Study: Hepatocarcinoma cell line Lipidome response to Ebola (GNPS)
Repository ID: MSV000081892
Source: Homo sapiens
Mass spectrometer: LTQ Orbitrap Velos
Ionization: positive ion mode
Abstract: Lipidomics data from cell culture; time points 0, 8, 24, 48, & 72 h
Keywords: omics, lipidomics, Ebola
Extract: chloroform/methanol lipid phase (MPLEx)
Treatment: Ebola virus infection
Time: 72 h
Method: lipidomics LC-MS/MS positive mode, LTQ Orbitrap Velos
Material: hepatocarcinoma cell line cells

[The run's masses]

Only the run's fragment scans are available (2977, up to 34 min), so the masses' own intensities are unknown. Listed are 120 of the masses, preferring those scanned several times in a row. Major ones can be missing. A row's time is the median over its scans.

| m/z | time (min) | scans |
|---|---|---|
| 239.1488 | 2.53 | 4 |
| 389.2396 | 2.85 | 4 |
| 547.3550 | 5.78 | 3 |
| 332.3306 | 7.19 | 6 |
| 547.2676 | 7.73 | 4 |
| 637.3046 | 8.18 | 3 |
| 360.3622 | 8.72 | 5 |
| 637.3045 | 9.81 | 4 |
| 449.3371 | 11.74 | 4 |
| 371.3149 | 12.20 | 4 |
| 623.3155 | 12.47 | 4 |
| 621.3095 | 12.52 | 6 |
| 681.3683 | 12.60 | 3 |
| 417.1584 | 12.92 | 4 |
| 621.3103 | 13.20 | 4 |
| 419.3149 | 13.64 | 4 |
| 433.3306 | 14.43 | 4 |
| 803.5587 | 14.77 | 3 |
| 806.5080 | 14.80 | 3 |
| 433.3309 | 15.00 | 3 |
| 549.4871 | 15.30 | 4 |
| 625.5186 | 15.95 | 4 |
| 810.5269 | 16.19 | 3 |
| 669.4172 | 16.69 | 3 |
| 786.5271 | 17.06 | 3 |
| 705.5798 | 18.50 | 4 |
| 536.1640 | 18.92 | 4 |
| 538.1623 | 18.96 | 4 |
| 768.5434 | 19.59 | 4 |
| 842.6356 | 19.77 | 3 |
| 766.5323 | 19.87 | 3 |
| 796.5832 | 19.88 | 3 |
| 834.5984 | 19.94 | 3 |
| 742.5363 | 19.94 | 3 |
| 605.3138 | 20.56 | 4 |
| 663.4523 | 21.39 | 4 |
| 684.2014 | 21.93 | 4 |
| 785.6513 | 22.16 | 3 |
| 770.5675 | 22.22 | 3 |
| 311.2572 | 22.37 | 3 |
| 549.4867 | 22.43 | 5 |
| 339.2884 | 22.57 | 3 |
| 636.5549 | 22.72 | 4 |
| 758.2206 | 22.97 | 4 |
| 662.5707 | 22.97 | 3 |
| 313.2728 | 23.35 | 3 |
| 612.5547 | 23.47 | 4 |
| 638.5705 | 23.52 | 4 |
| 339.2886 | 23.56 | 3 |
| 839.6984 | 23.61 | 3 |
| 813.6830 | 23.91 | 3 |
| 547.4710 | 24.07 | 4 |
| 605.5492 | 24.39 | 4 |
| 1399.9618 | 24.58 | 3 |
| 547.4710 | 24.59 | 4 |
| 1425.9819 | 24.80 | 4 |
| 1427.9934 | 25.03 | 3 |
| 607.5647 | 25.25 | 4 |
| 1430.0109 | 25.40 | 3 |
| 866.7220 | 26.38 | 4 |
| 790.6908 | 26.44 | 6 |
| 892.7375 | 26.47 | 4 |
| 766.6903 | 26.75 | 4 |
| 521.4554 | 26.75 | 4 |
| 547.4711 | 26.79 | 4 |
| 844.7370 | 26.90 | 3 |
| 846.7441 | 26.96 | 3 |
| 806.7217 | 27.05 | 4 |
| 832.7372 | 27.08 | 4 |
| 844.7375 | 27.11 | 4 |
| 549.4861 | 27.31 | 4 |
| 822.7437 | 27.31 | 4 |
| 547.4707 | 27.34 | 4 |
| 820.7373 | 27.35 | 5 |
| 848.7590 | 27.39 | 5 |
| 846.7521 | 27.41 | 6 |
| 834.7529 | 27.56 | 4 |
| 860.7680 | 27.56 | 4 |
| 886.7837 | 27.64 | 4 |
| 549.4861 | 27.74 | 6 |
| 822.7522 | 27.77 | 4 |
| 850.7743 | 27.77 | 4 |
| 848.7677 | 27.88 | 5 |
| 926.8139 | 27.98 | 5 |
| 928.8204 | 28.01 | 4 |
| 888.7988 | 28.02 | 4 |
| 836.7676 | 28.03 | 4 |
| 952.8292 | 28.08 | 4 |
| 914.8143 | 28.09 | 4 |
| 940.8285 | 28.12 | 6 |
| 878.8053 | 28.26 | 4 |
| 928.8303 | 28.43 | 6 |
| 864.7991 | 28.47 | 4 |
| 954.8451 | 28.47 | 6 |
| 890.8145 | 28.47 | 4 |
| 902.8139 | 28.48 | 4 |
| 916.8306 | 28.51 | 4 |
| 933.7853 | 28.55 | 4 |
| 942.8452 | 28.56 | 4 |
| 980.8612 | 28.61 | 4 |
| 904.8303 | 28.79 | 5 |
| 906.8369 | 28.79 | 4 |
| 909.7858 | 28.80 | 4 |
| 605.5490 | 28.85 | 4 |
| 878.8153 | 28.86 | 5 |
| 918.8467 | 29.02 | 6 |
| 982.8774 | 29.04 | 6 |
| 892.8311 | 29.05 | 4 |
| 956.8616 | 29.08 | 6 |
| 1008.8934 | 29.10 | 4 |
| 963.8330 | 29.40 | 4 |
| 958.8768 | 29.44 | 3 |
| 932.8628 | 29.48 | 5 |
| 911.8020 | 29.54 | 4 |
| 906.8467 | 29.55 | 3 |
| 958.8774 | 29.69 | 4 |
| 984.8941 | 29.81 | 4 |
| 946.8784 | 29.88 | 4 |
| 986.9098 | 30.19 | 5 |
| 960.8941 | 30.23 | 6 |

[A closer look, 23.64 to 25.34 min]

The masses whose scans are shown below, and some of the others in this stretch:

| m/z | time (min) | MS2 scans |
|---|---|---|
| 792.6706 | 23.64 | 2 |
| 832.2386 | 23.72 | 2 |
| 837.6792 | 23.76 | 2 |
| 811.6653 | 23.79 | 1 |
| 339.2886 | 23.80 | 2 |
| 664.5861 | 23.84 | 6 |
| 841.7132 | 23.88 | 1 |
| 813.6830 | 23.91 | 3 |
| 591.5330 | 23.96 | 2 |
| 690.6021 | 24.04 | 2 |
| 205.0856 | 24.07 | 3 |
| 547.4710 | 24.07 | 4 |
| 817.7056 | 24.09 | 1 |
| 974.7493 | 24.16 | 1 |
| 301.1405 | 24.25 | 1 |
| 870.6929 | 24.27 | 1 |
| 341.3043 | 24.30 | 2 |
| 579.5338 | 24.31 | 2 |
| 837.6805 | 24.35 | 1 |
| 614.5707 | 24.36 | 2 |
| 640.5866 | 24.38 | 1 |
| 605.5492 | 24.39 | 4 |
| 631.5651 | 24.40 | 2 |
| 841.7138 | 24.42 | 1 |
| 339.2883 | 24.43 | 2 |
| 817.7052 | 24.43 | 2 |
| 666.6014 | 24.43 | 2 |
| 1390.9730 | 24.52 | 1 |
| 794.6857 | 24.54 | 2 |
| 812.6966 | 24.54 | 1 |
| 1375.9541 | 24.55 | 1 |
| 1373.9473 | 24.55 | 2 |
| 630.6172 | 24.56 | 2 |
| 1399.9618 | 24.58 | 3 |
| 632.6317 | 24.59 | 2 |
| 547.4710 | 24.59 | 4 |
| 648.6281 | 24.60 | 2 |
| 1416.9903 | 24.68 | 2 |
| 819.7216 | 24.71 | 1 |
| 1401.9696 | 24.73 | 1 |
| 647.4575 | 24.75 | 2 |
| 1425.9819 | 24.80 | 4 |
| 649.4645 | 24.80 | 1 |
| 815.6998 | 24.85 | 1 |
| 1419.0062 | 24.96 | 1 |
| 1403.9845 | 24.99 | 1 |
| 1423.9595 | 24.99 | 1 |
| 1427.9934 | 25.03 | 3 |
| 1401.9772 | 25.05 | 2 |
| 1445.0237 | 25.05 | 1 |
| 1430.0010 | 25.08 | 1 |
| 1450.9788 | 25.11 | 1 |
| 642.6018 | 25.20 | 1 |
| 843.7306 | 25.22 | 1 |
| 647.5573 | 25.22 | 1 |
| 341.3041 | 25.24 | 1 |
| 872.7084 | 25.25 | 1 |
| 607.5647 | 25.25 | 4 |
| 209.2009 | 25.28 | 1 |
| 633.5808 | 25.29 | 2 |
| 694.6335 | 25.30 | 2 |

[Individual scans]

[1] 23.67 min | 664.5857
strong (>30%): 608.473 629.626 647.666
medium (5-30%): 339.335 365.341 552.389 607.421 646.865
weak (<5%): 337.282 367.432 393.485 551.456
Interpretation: Ion formula probably C41H78NO5+. A better scan would help confirm this. Some main peaks are unassigned, so the spectrum may be mixed.

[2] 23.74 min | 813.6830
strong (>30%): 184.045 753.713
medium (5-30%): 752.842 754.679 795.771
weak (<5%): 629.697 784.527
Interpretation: Ion formula probably C47H94N2O6P+. A better scan would help confirm this.

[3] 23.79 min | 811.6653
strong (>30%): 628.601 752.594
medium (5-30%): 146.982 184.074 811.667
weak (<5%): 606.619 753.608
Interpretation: Likely the lipid SM 40:0;O2 (C45H93N2O6P, [M+Na]+).
Peak formulas, by exact mass:
- 146.982 C2H5NaO4P+
- 752.594 C42H84NNaO6P+
- 811.667 precursor

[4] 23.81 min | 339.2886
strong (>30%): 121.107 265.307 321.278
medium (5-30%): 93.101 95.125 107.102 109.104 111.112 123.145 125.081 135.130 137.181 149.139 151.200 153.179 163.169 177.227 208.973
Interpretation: Ion formula probably C21H39O3+. Some main peaks are unassigned, so the spectrum may be mixed.

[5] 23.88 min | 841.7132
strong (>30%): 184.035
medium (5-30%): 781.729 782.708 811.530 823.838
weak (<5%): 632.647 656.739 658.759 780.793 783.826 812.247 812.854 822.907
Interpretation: Ion formula probably C49H98N2O6P+. A better scan would help confirm this.

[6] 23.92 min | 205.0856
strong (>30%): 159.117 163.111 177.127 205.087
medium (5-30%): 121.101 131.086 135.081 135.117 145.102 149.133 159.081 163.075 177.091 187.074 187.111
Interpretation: Ion formula probably C12H13O3+. A better scan would help confirm this.

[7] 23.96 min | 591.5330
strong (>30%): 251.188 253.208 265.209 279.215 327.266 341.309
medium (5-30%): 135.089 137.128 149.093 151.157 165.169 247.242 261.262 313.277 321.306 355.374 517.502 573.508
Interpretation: The ion is C38H71O4+. A better scan would help confirm this. Some main peaks are unassigned, so the spectrum may be mixed.

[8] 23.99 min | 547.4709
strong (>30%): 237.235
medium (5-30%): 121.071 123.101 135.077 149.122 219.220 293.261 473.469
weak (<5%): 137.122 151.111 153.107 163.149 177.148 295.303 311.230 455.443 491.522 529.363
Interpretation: Ion formula probably C35H63O4+. A better scan would help confirm this. Some main peaks are unassigned, so the spectrum may be mixed.

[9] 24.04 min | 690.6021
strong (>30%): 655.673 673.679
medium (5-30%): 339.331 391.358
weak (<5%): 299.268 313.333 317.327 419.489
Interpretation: Ion formula probably C43H80NO5+. Some main peaks are unassigned, so the spectrum may be mixed.

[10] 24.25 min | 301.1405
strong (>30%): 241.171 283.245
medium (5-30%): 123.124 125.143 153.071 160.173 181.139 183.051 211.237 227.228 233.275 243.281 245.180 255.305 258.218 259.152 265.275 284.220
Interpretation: The ion is C16H22NaO4+. This ion alone may not settle the call. Some main peaks are unassigned, so the spectrum may be mixed.

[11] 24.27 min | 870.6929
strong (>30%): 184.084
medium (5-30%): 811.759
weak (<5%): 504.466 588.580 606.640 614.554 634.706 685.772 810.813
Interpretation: Ion formula probably C50H97NO8P+. Some main peaks are unassigned, so the spectrum may be mixed.

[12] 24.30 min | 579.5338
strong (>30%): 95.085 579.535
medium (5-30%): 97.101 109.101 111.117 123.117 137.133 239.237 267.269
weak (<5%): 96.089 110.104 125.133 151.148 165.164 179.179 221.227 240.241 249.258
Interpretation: The ion is C37H71O4+. Likely class: Glycerolipids.
Peak formulas, by exact mass:
- 95.085 C7H11+
- 97.101 C7H13+
- 109.101 C8H13+
- 111.117 C8H15+
- 123.117 C9H15+
- 125.133 C9H17+
- 137.133 C10H17+
- 151.148 C11H19+
- 165.164 C12H21+
- 221.227 C16H29+
- 239.237 C16H31O+
- 249.258 C18H33+
- 267.269 C18H35O+
- 579.535 precursor

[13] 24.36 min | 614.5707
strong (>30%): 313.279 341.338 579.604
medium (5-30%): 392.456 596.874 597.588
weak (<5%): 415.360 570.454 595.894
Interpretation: The ion is C37H76NO5+. Some main peaks are unassigned, so the spectrum may be mixed.

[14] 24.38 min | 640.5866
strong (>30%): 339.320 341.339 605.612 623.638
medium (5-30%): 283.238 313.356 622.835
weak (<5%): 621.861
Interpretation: Ion formula probably C39H78NO5+. A better scan would help confirm this. Some main peaks are unassigned, so the spectrum may be mixed.

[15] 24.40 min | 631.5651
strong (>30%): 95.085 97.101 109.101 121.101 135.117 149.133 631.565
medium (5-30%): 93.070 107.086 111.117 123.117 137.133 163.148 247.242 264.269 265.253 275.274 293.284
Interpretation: The ion is C41H75O4+. Likely class: Glycerolipids.
Peak formulas, by exact mass:
- 93.070 C7H9+
- 95.085 C7H11+
- 97.101 C7H13+
- 107.086 C8H11+
- 109.101 C8H13+
- 111.117 C8H15+
- 121.101 C9H13+
- 123.117 C9H15+
- 135.117 C10H15+
- 137.133 C10H17+
- 149.133 C11H17+
- 163.148 C12H19+
- 247.242 C18H31+
- 265.253 C18H33O+
- 275.274 C20H35+
- 293.284 C20H37O+
- 631.565 precursor

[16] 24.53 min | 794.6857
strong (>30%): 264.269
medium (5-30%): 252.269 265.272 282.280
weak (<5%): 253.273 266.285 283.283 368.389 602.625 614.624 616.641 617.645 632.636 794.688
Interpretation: Likely formula C48H93NO8 ([M+H-H2O]+, ion C48H92NO7+). Likely class: Sphingolipids.
Peak formulas, by exact mass:
- 252.269 C17H34N+
- 264.269 C18H34N+
- 282.280 C18H36NO+
- 616.641 C42H82NO+
- 794.688 precursor

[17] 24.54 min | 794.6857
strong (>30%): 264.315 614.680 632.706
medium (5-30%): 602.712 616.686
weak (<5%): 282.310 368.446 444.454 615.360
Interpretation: The ion is C48H92NO7+. A better scan would help confirm this.

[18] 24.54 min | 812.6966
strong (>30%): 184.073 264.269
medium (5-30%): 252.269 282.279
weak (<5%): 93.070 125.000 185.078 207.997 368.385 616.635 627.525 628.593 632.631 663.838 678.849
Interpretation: hexosylceramide; HexCer 18:1;O2/24:0; C48H93NO8; [M+H]+.
Peak formulas, by exact mass:
- 252.269 C17H34N+
- 264.269 C18H34N+
- 282.279 C18H36NO+

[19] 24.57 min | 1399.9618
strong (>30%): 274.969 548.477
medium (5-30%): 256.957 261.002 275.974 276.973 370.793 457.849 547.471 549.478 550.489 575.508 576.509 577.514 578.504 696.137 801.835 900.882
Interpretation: Ion formula probably C77H141O17P2+. This spectrum alone may not be enough to confirm it.

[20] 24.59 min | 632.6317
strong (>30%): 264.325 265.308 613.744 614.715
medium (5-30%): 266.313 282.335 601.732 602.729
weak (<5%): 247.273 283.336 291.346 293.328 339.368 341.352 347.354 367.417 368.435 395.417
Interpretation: The ion is C42H82NO2+. A better scan would help confirm this. Some main peaks are unassigned, so the spectrum may be mixed.

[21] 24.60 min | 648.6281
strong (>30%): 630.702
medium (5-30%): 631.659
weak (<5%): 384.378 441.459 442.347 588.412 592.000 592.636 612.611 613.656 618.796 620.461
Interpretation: Ion formula probably C42H82NO3+. This ion alone may not settle the call. Some main peaks are unassigned, so the spectrum may be mixed.

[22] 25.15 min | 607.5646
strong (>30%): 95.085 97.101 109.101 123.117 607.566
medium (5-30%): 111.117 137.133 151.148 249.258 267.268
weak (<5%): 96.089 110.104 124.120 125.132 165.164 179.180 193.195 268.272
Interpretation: The ion is C39H75O4+. Likely class: Glycerolipids.
Peak formulas, by exact mass:
- 95.085 C7H11+
- 97.101 C7H13+
- 109.101 C8H13+
- 111.117 C8H15+
- 123.117 C9H15+
- 125.132 C9H17+
- 137.133 C10H17+
- 151.148 C11H19+
- 165.164 C12H21+
- 249.258 C18H33+
- 267.268 C18H35O+
- 607.566 precursor

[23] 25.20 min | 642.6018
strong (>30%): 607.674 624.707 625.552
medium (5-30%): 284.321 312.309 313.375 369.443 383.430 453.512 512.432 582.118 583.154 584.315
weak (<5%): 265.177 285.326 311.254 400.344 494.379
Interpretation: Ion formula probably C39H80NO5+.

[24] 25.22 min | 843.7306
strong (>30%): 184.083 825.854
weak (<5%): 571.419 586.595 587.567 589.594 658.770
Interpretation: Ion formula probably C49H100N2O6P+. A better scan would help confirm this.

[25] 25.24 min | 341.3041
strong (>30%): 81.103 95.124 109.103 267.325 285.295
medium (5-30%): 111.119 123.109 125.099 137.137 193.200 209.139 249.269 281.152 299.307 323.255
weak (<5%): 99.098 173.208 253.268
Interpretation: The ion is C21H41O3+. A better scan would help confirm this. Some main peaks are unassigned, so the spectrum may be mixed.

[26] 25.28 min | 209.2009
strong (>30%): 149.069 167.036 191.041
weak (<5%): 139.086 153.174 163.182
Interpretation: The ion is C13H25N2+. A better scan would help confirm this. Some main peaks are unassigned, so the spectrum may be mixed.

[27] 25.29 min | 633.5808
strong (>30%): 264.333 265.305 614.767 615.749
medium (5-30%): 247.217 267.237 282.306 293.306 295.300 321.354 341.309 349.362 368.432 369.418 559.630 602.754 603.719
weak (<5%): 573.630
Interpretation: Ion formula probably C41H77O4+. Some main peaks are unassigned, so the spectrum may be mixed.

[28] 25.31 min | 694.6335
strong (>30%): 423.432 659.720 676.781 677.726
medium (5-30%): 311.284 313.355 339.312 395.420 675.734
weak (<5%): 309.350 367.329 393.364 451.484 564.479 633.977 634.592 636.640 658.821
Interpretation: Ion formula probably C43H84NO5+. A better scan would help confirm this. Some main peaks are unassigned, so the spectrum may be mixed.

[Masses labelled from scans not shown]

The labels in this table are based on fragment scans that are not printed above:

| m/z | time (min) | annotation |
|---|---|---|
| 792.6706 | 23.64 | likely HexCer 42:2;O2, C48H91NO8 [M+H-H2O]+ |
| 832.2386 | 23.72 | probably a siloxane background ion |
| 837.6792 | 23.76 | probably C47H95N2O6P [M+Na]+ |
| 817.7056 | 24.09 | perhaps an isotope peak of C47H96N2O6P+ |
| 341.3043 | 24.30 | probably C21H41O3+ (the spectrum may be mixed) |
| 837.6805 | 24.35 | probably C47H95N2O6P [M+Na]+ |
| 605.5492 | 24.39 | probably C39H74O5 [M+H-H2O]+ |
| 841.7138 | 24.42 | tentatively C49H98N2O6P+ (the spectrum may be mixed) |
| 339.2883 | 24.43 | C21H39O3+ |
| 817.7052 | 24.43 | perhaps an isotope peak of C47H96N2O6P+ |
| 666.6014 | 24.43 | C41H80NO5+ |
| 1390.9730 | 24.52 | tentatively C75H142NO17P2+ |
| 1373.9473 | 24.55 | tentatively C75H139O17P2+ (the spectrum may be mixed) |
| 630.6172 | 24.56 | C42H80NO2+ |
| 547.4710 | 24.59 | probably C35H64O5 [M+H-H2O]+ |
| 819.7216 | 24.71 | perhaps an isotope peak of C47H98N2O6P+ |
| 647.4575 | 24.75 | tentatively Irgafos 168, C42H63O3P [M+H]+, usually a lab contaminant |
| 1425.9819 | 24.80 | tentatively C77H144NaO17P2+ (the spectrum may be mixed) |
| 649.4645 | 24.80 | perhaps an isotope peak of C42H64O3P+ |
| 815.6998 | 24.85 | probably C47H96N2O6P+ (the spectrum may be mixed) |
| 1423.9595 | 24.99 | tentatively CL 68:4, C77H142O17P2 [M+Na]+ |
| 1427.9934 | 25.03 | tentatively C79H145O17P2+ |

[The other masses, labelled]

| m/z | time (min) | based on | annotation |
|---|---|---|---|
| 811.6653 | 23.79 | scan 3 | likely SM 40:0;O2, C45H93N2O6P [M+Na]+ |
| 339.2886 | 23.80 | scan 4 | tentatively C21H39O3+ (the spectrum may be mixed) |
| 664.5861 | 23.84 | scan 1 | tentatively C41H78NO5+ (the spectrum may be mixed) |
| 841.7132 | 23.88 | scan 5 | tentatively C49H98N2O6P+ |
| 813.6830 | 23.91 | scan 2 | tentatively C47H94N2O6P+ |
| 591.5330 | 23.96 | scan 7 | probably C38H71O4+ (the spectrum may be mixed) |
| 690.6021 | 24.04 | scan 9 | tentatively C43H80NO5+ (the spectrum may be mixed) |
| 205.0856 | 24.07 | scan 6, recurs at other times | tentatively C12H13O3+ (perhaps background, or a peak's tail) |
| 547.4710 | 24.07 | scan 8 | tentatively C35H63O4+ (the spectrum may be mixed) |
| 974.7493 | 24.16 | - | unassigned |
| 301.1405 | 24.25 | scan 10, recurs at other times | probably C16H22NaO4+ (the spectrum may be mixed) (perhaps background, or a peak's tail) |
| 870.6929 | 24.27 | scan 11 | tentatively C50H97NO8P+ (the spectrum may be mixed) |
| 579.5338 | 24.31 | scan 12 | C37H71O4+ |
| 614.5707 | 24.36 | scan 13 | probably C37H76NO5+ (the spectrum may be mixed) |
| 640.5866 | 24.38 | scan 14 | tentatively C39H78NO5+ (the spectrum may be mixed) |
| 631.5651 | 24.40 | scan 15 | C41H75O4+ |
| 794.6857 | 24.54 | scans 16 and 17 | probably C48H93NO8 [M+H-H2O]+ |
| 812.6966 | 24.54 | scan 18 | HexCer 18:1;O2/24:0, C48H93NO8 [M+H]+ |
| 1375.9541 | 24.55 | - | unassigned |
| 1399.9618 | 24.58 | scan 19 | tentatively C77H141O17P2+ |
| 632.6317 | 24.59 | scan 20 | probably C42H82NO2+ (the spectrum may be mixed) |
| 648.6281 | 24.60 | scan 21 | tentatively C42H82NO3+ (the spectrum may be mixed) |
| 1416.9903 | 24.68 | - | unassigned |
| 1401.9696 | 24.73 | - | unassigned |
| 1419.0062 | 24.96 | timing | probably [M+NH4]+ of the molecule that gives 1423.9595 (tentatively CL 68:4) |
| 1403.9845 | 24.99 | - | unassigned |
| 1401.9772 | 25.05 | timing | probably [M+H]+ of the molecule that gives 1423.9595 (tentatively CL 68:4) |
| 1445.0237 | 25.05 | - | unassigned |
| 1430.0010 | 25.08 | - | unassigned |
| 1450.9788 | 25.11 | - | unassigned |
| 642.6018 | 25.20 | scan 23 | tentatively C39H80NO5+ |
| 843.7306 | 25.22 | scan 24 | tentatively C49H100N2O6P+ |
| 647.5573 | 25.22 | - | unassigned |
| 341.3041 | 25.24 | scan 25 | probably C21H41O3+ (the spectrum may be mixed) |
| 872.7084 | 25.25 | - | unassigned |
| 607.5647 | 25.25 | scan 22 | C39H75O4+ |
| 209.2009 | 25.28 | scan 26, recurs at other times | probably C13H25N2+ (the spectrum may be mixed) (perhaps background, or a peak's tail) |
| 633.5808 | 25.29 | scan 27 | tentatively C41H77O4+ (the spectrum may be mixed) |
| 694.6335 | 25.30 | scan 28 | tentatively C43H84NO5+ (the spectrum may be mixed) |

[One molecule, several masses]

- At 24.99 min, 3 masses probably come from one molecule, tentatively CL 68:4 (C77H142O17P2): 1423.9595 [M+Na]+, 1401.9772 [M+H]+ and 1419.0062 [M+NH4]+.